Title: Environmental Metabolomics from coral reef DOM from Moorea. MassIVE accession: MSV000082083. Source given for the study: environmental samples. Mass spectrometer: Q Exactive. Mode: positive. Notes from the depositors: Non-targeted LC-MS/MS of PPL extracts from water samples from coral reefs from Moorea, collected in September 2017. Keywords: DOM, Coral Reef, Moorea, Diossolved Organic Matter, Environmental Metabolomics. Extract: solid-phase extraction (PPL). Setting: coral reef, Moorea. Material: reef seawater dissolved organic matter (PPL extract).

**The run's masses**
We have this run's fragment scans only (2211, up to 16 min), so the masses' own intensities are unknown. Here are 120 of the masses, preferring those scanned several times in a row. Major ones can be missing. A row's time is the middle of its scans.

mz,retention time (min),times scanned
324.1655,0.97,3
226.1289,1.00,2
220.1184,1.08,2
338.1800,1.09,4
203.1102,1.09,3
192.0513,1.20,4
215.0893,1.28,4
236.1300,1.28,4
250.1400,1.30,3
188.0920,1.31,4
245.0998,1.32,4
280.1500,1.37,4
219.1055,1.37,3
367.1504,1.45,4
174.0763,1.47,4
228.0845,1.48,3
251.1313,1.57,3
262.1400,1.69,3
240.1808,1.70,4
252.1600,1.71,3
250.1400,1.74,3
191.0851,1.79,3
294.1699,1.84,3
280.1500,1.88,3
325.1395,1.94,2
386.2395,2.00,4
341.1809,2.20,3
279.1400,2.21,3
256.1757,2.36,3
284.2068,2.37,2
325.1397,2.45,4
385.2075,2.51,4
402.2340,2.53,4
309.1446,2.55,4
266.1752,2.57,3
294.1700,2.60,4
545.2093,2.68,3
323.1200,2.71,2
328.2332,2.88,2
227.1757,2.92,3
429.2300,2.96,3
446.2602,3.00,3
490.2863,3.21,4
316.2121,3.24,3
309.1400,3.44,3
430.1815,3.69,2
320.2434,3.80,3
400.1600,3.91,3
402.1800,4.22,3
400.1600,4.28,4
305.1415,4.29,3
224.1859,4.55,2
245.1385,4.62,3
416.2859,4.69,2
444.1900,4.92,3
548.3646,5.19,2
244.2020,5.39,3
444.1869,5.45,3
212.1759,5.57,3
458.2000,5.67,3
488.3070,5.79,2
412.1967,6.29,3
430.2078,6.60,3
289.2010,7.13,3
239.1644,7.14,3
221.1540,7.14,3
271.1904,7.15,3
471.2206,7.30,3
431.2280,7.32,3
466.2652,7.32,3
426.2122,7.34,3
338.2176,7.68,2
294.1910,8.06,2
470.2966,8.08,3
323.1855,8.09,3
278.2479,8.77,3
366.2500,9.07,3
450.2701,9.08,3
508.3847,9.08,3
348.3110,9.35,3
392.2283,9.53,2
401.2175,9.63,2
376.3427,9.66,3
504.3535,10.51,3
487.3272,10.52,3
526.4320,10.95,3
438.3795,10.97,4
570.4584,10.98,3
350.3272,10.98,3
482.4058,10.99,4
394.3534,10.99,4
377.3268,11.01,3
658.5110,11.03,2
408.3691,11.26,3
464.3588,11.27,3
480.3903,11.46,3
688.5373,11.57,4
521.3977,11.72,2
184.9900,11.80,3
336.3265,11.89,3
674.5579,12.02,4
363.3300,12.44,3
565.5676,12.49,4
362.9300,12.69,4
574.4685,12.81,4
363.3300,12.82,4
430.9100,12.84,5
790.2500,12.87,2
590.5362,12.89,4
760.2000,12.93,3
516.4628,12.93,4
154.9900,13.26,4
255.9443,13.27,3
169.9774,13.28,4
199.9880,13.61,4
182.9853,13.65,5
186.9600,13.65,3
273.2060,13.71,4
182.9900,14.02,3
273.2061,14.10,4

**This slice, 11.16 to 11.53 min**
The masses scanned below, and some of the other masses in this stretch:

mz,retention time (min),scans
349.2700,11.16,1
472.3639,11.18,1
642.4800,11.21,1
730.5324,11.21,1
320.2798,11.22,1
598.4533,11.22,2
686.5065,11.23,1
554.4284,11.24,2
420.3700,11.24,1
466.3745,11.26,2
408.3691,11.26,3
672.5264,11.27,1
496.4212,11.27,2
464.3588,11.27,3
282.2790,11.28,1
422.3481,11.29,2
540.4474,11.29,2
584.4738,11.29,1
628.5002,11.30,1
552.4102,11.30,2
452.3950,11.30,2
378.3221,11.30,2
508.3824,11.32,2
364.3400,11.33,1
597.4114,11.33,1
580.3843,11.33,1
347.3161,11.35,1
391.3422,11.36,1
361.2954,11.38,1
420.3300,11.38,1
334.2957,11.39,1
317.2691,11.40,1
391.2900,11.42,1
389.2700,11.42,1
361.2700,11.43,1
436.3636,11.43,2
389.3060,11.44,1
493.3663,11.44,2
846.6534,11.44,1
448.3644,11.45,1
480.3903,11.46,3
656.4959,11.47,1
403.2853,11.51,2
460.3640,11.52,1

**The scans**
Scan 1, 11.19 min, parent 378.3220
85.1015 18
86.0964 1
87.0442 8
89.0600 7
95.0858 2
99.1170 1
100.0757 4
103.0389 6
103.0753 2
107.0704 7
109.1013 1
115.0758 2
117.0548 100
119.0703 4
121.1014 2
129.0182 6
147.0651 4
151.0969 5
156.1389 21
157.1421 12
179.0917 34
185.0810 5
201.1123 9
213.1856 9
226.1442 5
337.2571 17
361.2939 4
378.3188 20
Ion formula C20H44NO5+; adduct and structure open. Confidence 0.95. Class: Carboxylic acids and derivatives.
Assigned peaks: 85.1015 C6H13+; 87.0442 C4H7O2+; 103.0389 C4H7O3+; 107.0704 C4H11O3+; 117.0548 C5H9O3+; 119.0703 C5H11O3+; 147.0651 C6H11O4+; 151.0969 C6H15O4+; 156.1389 C9H18NO+; 179.0917 C7H15O5+; 201.1123 C10H17O4+; 378.3188 C20H44NO5+ (precursor)

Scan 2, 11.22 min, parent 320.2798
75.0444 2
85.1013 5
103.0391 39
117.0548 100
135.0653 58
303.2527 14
[M+NH4]+ of C17H34O4; a weak lead is methyl 2-(2-dodecoxyethoxy)acetate, CCCCCCCCCCCCOCCOCC(=O)OC or something close to it. Confidence 0.50.
Chance of each structure for C17H34O4 [M+NH4]+: methyl 2-(2-dodecoxyethoxy)acetate, CCCCCCCCCCCCOCCOCC(=O)OC (0.42); something else (0.58)
Assigned peaks: 85.1013 C6H13+; 103.0391 C4H7O3+; 117.0548 C5H9O3+; 135.0653 C5H11O4+; 303.2527 C17H35O4+ (NH3 lost)

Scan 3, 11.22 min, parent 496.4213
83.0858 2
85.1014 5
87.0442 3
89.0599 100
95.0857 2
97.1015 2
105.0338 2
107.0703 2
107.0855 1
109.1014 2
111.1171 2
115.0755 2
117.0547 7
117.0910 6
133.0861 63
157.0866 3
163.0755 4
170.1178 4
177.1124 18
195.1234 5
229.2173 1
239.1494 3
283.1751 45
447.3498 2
Likely formula C26H54O7 ([M+NH4]+, ion C26H58NO7+). Confidence 0.90. Class: Organooxygen compounds.
Assigned peaks: 85.1014 C6H13+; 117.0547 C5H9O3+; 117.0910 C6H13O2+; 170.1178 C9H16NO2+; 195.1234 C8H19O5+; 283.1751 C12H27O7+

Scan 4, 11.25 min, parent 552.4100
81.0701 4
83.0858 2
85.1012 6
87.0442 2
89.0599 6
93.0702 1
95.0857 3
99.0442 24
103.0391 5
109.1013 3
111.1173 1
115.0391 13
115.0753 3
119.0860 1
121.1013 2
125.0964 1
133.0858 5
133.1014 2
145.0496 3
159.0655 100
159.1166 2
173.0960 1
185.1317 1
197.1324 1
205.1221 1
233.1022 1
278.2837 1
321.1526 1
Likely formula C28H54O9 ([M+NH4]+, ion C28H58NO9+). Confidence 0.87. Class: Carboxylic acids and derivatives.
Chance of each structure for C28H54O9 [M+NH4]+: CCCCCCCCCCCCCOCCOCCOCCOCCOCCOC(=O)CCC(=O)OC (in silico) (0.14); CCCCCCCCCCCCCOCCOCCOCCOCCOCCOC(=O)CCCC(=O)O (in silico) (0.03); something else (0.83)
Assigned peaks: 85.1012 C6H13+; 89.0599 C4H9O2+; 99.0442 C5H7O2+; 103.0391 C4H7O3+; 115.0391 C5H7O3+; 133.0858 C6H13O3+; 159.0655 C7H11O4+

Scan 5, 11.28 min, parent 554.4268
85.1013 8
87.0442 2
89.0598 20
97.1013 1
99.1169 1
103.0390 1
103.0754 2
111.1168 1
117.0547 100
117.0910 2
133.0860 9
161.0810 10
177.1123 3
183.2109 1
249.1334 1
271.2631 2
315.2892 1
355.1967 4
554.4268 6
[M+NH4]+ of C28H56O9; a weak lead is CCCCCCCCCCCCCOCCOCCOCCOCCOCCOCCOCC(=O)OC or something close to it. Confidence 0.65. Class: Carboxylic acids and derivatives.
Assigned peaks: 85.1013 C6H13+; 89.0598 C4H9O2+; 117.0547 C5H9O3+; 133.0860 C6H13O3+; 161.0810 C7H13O4+; 355.1967 C15H31O9+; 554.4268 C28H60NO9+ (precursor)

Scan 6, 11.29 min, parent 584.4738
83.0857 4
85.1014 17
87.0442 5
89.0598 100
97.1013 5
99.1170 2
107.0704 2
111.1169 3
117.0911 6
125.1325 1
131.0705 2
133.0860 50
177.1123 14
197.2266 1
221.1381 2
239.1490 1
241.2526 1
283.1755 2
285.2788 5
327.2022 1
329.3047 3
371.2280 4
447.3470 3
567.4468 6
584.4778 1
[M+NH4]+ of C30H62O9; a weak lead is CCCCCCCCCCCCCCOCCOCCOCCOCCOCCOCCOCCOCCO or something close to it. Confidence 0.65. Class: Organooxygen compounds.
Assigned peaks: 85.1014 C6H13+; 87.0442 C4H7O2+; 89.0598 C4H9O2+; 97.1013 C7H13+; 117.0911 C6H13O2+; 133.0860 C6H13O3+; 177.1123 C8H17O4+; 285.2788 C18H37O2+; 371.2280 C16H35O9+; 567.4468 C30H63O9+ (NH3 lost); 584.4778 C30H66NO9+ (precursor)

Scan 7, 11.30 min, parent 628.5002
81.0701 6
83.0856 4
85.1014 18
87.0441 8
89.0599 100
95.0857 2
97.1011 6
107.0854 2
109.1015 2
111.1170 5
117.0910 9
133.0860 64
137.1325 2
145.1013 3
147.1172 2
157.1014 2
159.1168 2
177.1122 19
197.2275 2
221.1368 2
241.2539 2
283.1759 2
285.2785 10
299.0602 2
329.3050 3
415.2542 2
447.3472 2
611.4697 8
[M+NH4]+ of C32H66O10; a weak lead is CCCCCCCCCCCCCCOCCOCCOCCOCCOCCOCCOCCOCCOCCO or something close to it. Confidence 0.68. Class: Organooxygen compounds.
Assigned peaks: 81.0701 C6H9+; 83.0856 C6H11+; 85.1014 C6H13+; 87.0441 C4H7O2+; 89.0599 C4H9O2+; 97.1011 C7H13+; 111.1170 C8H15+; 117.0910 C6H13O2+; 133.0860 C6H13O3+; 177.1122 C8H17O4+; 285.2785 C18H37O2+

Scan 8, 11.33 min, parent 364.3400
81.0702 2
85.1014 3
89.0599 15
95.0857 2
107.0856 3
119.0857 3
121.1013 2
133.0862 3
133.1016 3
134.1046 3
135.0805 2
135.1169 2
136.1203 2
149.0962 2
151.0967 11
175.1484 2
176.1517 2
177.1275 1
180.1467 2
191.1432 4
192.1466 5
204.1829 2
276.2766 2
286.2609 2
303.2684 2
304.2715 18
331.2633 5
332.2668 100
Fragments with one fitting formula: 151.0967 C6H15O4+, 89.0599 C4H9O2+. Often a marker: 89.0599 (polyethylene glycol unit); isomers are possible.

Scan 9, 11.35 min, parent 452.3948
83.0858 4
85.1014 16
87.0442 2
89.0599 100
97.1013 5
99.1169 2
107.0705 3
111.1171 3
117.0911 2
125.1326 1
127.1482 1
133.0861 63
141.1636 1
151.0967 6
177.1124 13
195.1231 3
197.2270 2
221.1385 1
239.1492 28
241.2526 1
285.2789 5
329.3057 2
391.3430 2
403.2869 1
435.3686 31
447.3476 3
Likely CCCCCCCCCCCCCCOCCOCCOCCOCCOCCO or a close isomer (C24H50O6, [M+NH4]+). Confidence 0.73. Class: Organooxygen compounds.
Assigned peaks: 85.1014 C6H13+; 97.1013 C7H13+; 151.0967 C6H15O4+; 239.1492 C10H23O6+; 435.3686 C24H51O6+ (NH3 lost)

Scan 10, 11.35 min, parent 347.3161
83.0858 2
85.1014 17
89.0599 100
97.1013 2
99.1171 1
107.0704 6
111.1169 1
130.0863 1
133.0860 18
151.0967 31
Likely 2-[2-(2-tetradecoxyethoxy)ethoxy]ethanol, CCCCCCCCCCCCCCOCCOCCOCCO or a close isomer (C20H42O4, [M+H]+). Confidence 0.72. Class: Organooxygen compounds.
Assigned peaks: 85.1014 C6H13+; 107.0704 C4H11O3+; 151.0967 C6H15O4+

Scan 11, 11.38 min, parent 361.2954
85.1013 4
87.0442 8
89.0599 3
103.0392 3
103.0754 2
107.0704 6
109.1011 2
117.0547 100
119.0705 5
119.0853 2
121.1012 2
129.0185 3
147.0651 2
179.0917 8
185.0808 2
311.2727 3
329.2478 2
Likely formula C20H40O5 ([M+H]+, ion C20H41O5+). Confidence 0.97.
Assigned peaks: 87.0442 C4H7O2+; 107.0704 C4H11O3+; 117.0547 C5H9O3+; 119.0705 C5H11O3+; 179.0917 C7H15O5+

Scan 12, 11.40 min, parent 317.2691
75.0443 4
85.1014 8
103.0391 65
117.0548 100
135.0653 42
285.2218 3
Likely formula C18H36O4 ([M+H]+, ion C18H37O4+). Confidence 0.99.
Assigned peaks: 75.0443 C3H7O2+; 85.1014 C6H13+; 103.0391 C4H7O3+; 117.0548 C5H9O3+; 135.0653 C5H11O4+

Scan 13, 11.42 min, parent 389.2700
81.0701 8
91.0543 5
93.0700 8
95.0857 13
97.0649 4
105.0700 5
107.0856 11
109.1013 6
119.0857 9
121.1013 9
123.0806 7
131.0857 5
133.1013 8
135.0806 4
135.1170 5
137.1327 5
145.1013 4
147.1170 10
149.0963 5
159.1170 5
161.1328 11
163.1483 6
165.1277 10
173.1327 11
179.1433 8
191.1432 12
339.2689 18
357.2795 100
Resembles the [M+H-H2O]+ spectrum of ChenoDeoxyCholic acid (CC(CCC(=O)O)C1CCC2C3C(O)CC4CC(O)CCC4(C)C3CCC12C, m/z 375.2894); the precursor differs by +O -H2. Ion formula C24H37O4+. The scaffold is a hypothesis.
Assigned peaks: 81.0701 C6H9+; 91.0543 C7H7+; 93.0700 C7H9+; 95.0857 C7H11+; 97.0649 C6H9O+; 105.0700 C8H9+; 107.0856 C8H11+; 109.1013 C8H13+; 119.0857 C9H11+; 121.1013 C9H13+; 123.0806 C8H11O+; 131.0857 C10H11+; 133.1013 C10H13+; 135.0806 C9H11O+; 135.1170 C10H15+; 145.1013 C11H13+; 147.1170 C11H15+; 149.0963 C10H13O+; 159.1170 C12H15+; 161.1328 C12H17+; 163.1483 C12H19+; 173.1327 C13H17+

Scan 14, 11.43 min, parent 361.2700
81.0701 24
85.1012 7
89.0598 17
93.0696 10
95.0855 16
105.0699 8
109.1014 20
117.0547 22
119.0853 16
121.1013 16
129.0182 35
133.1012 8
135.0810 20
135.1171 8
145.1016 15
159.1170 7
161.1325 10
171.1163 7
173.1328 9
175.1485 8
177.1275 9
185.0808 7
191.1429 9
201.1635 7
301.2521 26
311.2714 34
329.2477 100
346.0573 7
Fragments with one fitting formula: 161.1325 C12H17+, 159.1170 C12H15+, 145.1016 C11H13+, 135.1171 C10H15+, 135.0810 C9H11O+, 133.1012 C10H13+, 129.0182 C5H5O4+, 121.1013 C9H13+, 119.0853 C9H11+, 117.0547 C5H9O3+, 109.1014 C8H13+, 105.0699 C8H9+, 95.0855 C7H11+, 93.0696 C7H9+, 89.0598 C4H9O2+, 85.1012 C6H13+, 81.0701 C6H9+. Often a marker: 89.0598 (polyethylene glycol unit); isomers are possible.

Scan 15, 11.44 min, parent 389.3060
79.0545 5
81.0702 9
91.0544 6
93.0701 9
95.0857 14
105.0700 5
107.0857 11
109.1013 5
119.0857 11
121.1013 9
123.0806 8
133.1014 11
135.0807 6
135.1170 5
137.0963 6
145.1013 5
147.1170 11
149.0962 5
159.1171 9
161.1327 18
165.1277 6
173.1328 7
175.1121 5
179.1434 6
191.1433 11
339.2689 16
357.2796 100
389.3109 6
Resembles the [M+H-H2O]+ spectrum of ChenoDeoxyCholic acid (CC(CCC(=O)O)C1CCC2C3C(O)CC4CC(O)CCC4(C)C3CCC12C, m/z 375.2894); the precursor differs by +CH2. Ion formula C25H41O3+. Treat the relationship as a lead only.
Assigned peaks: 79.0545 C6H7+; 81.0702 C6H9+; 91.0544 C7H7+; 93.0701 C7H9+; 95.0857 C7H11+; 105.0700 C8H9+; 107.0857 C8H11+; 109.1013 C8H13+; 119.0857 C9H11+; 121.1013 C9H13+; 133.1014 C10H13+; 135.1170 C10H15+; 145.1013 C11H13+; 147.1170 C11H15+; 159.1171 C12H15+; 161.1327 C12H17+; 173.1328 C13H17+; 175.1121 C12H15O+; 191.1433 C13H19O+; 339.2689 C24H35O+; 357.2796 C24H37O2+ (CH4O lost)

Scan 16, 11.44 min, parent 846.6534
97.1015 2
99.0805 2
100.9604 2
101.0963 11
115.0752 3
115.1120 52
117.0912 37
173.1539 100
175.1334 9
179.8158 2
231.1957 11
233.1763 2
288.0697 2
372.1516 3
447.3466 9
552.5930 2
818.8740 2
Likely formula C43H88O14 ([M+NH4]+, ion C43H92NO14+). Confidence 0.84. Class: Organooxygen compounds.
Chance of each structure for C43H88O14 [M+NH4]+: CCCCOCC(C)OCC(C)OCC(C)OCC(C)OCC(C)OCC(C)OCC(C)OCC(C)OCC(C)OCC(C)OCC(C)OCC(C)OCC(C)O (in silico) (0.17); CCCCOC(C)COC(C)COC(C)COC(C)COC(C)COC(C)COC(C)COC(C)COC(C)COC(C)COC(C)COC(C)COC(C)CO (0.09); something else (0.74)
Assigned peaks: 101.0963 C6H13O+; 115.1120 C7H15O+; 117.0912 C6H13O2+; 173.1539 C10H21O2+; 175.1334 C9H19O3+; 231.1957 C13H27O3+; 447.3466 C28H47O4+

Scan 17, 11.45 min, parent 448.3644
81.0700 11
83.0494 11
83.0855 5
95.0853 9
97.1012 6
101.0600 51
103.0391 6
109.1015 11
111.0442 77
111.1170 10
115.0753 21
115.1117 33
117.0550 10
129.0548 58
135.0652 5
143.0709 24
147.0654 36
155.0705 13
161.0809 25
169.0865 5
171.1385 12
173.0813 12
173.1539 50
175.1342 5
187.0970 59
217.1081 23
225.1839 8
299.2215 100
Likely formula C24H46O6 ([M+NH4]+, ion C24H50NO6+). Confidence 0.91.
Assigned peaks: 81.0700 C6H9+; 83.0494 C5H7O+; 83.0855 C6H11+; 95.0853 C7H11+; 97.1012 C7H13+; 101.0600 C5H9O2+; 103.0391 C4H7O3+; 109.1015 C8H13+; 111.0442 C6H7O2+; 111.1170 C8H15+; 115.0753 C6H11O2+; 115.1117 C7H15O+; 117.0550 C5H9O3+; 129.0548 C6H9O3+; 135.0652 C5H11O4+; 143.0709 C7H11O3+; 147.0654 C6H11O4+; 155.0705 C8H11O3+; 161.0809 C7H13O4+; 169.0865 C9H13O3+; 171.1385 C10H19O2+; 173.0813 C8H13O4+; 173.1539 C10H21O2+; 187.0970 C9H15O4+; 217.1081 C10H17O5+

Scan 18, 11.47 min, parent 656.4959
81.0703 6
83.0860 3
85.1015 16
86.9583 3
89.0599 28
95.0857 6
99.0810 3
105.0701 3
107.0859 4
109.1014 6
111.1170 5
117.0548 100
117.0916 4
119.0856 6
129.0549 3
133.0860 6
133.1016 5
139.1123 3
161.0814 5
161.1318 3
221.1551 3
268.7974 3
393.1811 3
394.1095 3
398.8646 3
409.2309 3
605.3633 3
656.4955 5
Likely formula C33H66O11 ([M+NH4]+, ion C33H70NO11+). Confidence 0.96. Class: Carboxylic acids and derivatives.
Chance of each structure for C33H66O11 [M+NH4]+: CCCCCCCCCCCCCCOCCOCCOCCOCCOCCOCCOCCOCCOCC(=O)OC (in silico) (0.15); something else (0.85)
Assigned peaks: 81.0703 C6H9+; 85.1015 C6H13+; 89.0599 C4H9O2+; 95.0857 C7H11+; 109.1014 C8H13+; 111.1170 C8H15+; 117.0548 C5H9O3+; 117.0916 C6H13O2+; 119.0856 C9H11+; 133.0860 C6H13O3+; 133.1016 C10H13+; 161.0814 C7H13O4+; 656.4955 C33H70NO11+ (precursor)

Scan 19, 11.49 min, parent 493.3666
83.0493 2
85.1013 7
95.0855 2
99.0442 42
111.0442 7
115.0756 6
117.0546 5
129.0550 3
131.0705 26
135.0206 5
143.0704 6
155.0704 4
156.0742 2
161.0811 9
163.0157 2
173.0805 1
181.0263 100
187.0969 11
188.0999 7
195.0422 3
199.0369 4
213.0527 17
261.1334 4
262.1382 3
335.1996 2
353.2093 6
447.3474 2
Ranked ion formulas (unconfirmed): C26H54O6P+, score 0.16. Fragments with one fitting formula: 161.0811 C7H13O4+, 143.0704 C7H11O3+, 131.0705 C6H11O3+, 115.0756 C6H11O2+, 111.0442 C6H7O2+, 99.0442 C5H7O2+, 85.1013 C6H13+.

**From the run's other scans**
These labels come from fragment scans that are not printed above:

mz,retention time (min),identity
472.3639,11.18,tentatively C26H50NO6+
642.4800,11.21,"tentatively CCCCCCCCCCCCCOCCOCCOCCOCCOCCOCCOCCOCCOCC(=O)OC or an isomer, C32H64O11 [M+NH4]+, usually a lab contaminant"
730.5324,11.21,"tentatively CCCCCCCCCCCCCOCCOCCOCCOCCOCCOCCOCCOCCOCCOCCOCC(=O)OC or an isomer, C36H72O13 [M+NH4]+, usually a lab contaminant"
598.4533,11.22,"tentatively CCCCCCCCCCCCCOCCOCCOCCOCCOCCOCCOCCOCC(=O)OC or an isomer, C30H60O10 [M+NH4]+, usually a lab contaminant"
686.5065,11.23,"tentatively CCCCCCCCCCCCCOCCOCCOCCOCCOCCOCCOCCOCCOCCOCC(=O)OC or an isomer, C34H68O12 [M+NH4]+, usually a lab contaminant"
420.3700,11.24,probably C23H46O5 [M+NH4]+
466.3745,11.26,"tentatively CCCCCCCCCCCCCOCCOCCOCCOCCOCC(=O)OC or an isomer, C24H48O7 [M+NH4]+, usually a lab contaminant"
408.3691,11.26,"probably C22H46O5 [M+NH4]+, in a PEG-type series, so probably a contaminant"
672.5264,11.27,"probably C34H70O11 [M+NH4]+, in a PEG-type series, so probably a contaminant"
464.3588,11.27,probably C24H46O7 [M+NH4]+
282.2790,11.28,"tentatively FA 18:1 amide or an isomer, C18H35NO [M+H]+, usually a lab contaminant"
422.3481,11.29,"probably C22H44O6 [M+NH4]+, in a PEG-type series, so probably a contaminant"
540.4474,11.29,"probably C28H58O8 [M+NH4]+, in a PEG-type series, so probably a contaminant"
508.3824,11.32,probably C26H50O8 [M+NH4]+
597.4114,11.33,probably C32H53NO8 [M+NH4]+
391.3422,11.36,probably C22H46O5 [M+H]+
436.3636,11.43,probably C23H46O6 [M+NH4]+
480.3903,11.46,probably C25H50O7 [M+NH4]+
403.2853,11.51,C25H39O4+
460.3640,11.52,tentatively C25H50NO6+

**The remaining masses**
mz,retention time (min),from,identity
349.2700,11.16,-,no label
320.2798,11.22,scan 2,"tentatively methyl 2-(2-dodecoxyethoxy)acetate or an isomer, C17H34O4 [M+NH4]+, usually a lab contaminant"
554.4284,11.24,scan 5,"tentatively CCCCCCCCCCCCCOCCOCCOCCOCCOCCOCCOCC(=O)OC or an isomer, C28H56O9 [M+NH4]+, usually a lab contaminant"
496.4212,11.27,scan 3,"probably C26H54O7 [M+NH4]+, in a PEG-type series, so probably a contaminant"
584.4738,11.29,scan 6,"tentatively CCCCCCCCCCCCCCOCCOCCOCCOCCOCCOCCOCCOCCO or an isomer, C30H62O9 [M+NH4]+, usually a lab contaminant"
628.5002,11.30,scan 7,"tentatively CCCCCCCCCCCCCCOCCOCCOCCOCCOCCOCCOCCOCCOCCO or an isomer, C32H66O10 [M+NH4]+, usually a lab contaminant"
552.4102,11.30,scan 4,probably C28H54O9 [M+NH4]+
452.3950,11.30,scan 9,"likely CCCCCCCCCCCCCCOCCOCCOCCOCCOCCO or an isomer, C24H50O6 [M+NH4]+, usually a lab contaminant"
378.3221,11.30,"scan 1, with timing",probably [M+NH4]+ of the molecule that gives 361.2954 (C20H40O5)
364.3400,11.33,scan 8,no label
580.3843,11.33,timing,probably [M+H]+ of the molecule that gives 597.4114 (C32H53NO8)
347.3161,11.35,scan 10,"likely 2-[2-(2-tetradecoxyethoxy)ethoxy]ethanol or an isomer, C20H42O4 [M+H]+, usually a lab contaminant"
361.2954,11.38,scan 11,probably C20H40O5 [M+H]+
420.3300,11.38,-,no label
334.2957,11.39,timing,probably [M+NH4]+ of the molecule that gives 317.2691 (C18H36O4)
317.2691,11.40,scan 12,probably C18H36O4 [M+H]+
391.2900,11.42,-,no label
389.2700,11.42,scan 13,C24H37O4+
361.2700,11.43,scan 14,no label
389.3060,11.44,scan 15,C25H41O3+
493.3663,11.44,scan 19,no label
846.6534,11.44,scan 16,probably C43H88O14 [M+NH4]+
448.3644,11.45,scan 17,probably C24H46O6 [M+NH4]+
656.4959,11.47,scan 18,probably C33H66O11 [M+NH4]+

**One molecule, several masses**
- At 11.33 min, 2 masses probably come from one molecule, C32H53NO8: 597.4114 [M+NH4]+ and 580.3843 [M+H]+.
- At 11.38 min, 2 masses probably come from one molecule, C20H40O5: 361.2954 [M+H]+ and 378.3221 [M+NH4]+.
- At 11.40 min, 2 masses probably come from one molecule, C18H36O4: 317.2691 [M+H]+ and 334.2957 [M+NH4]+.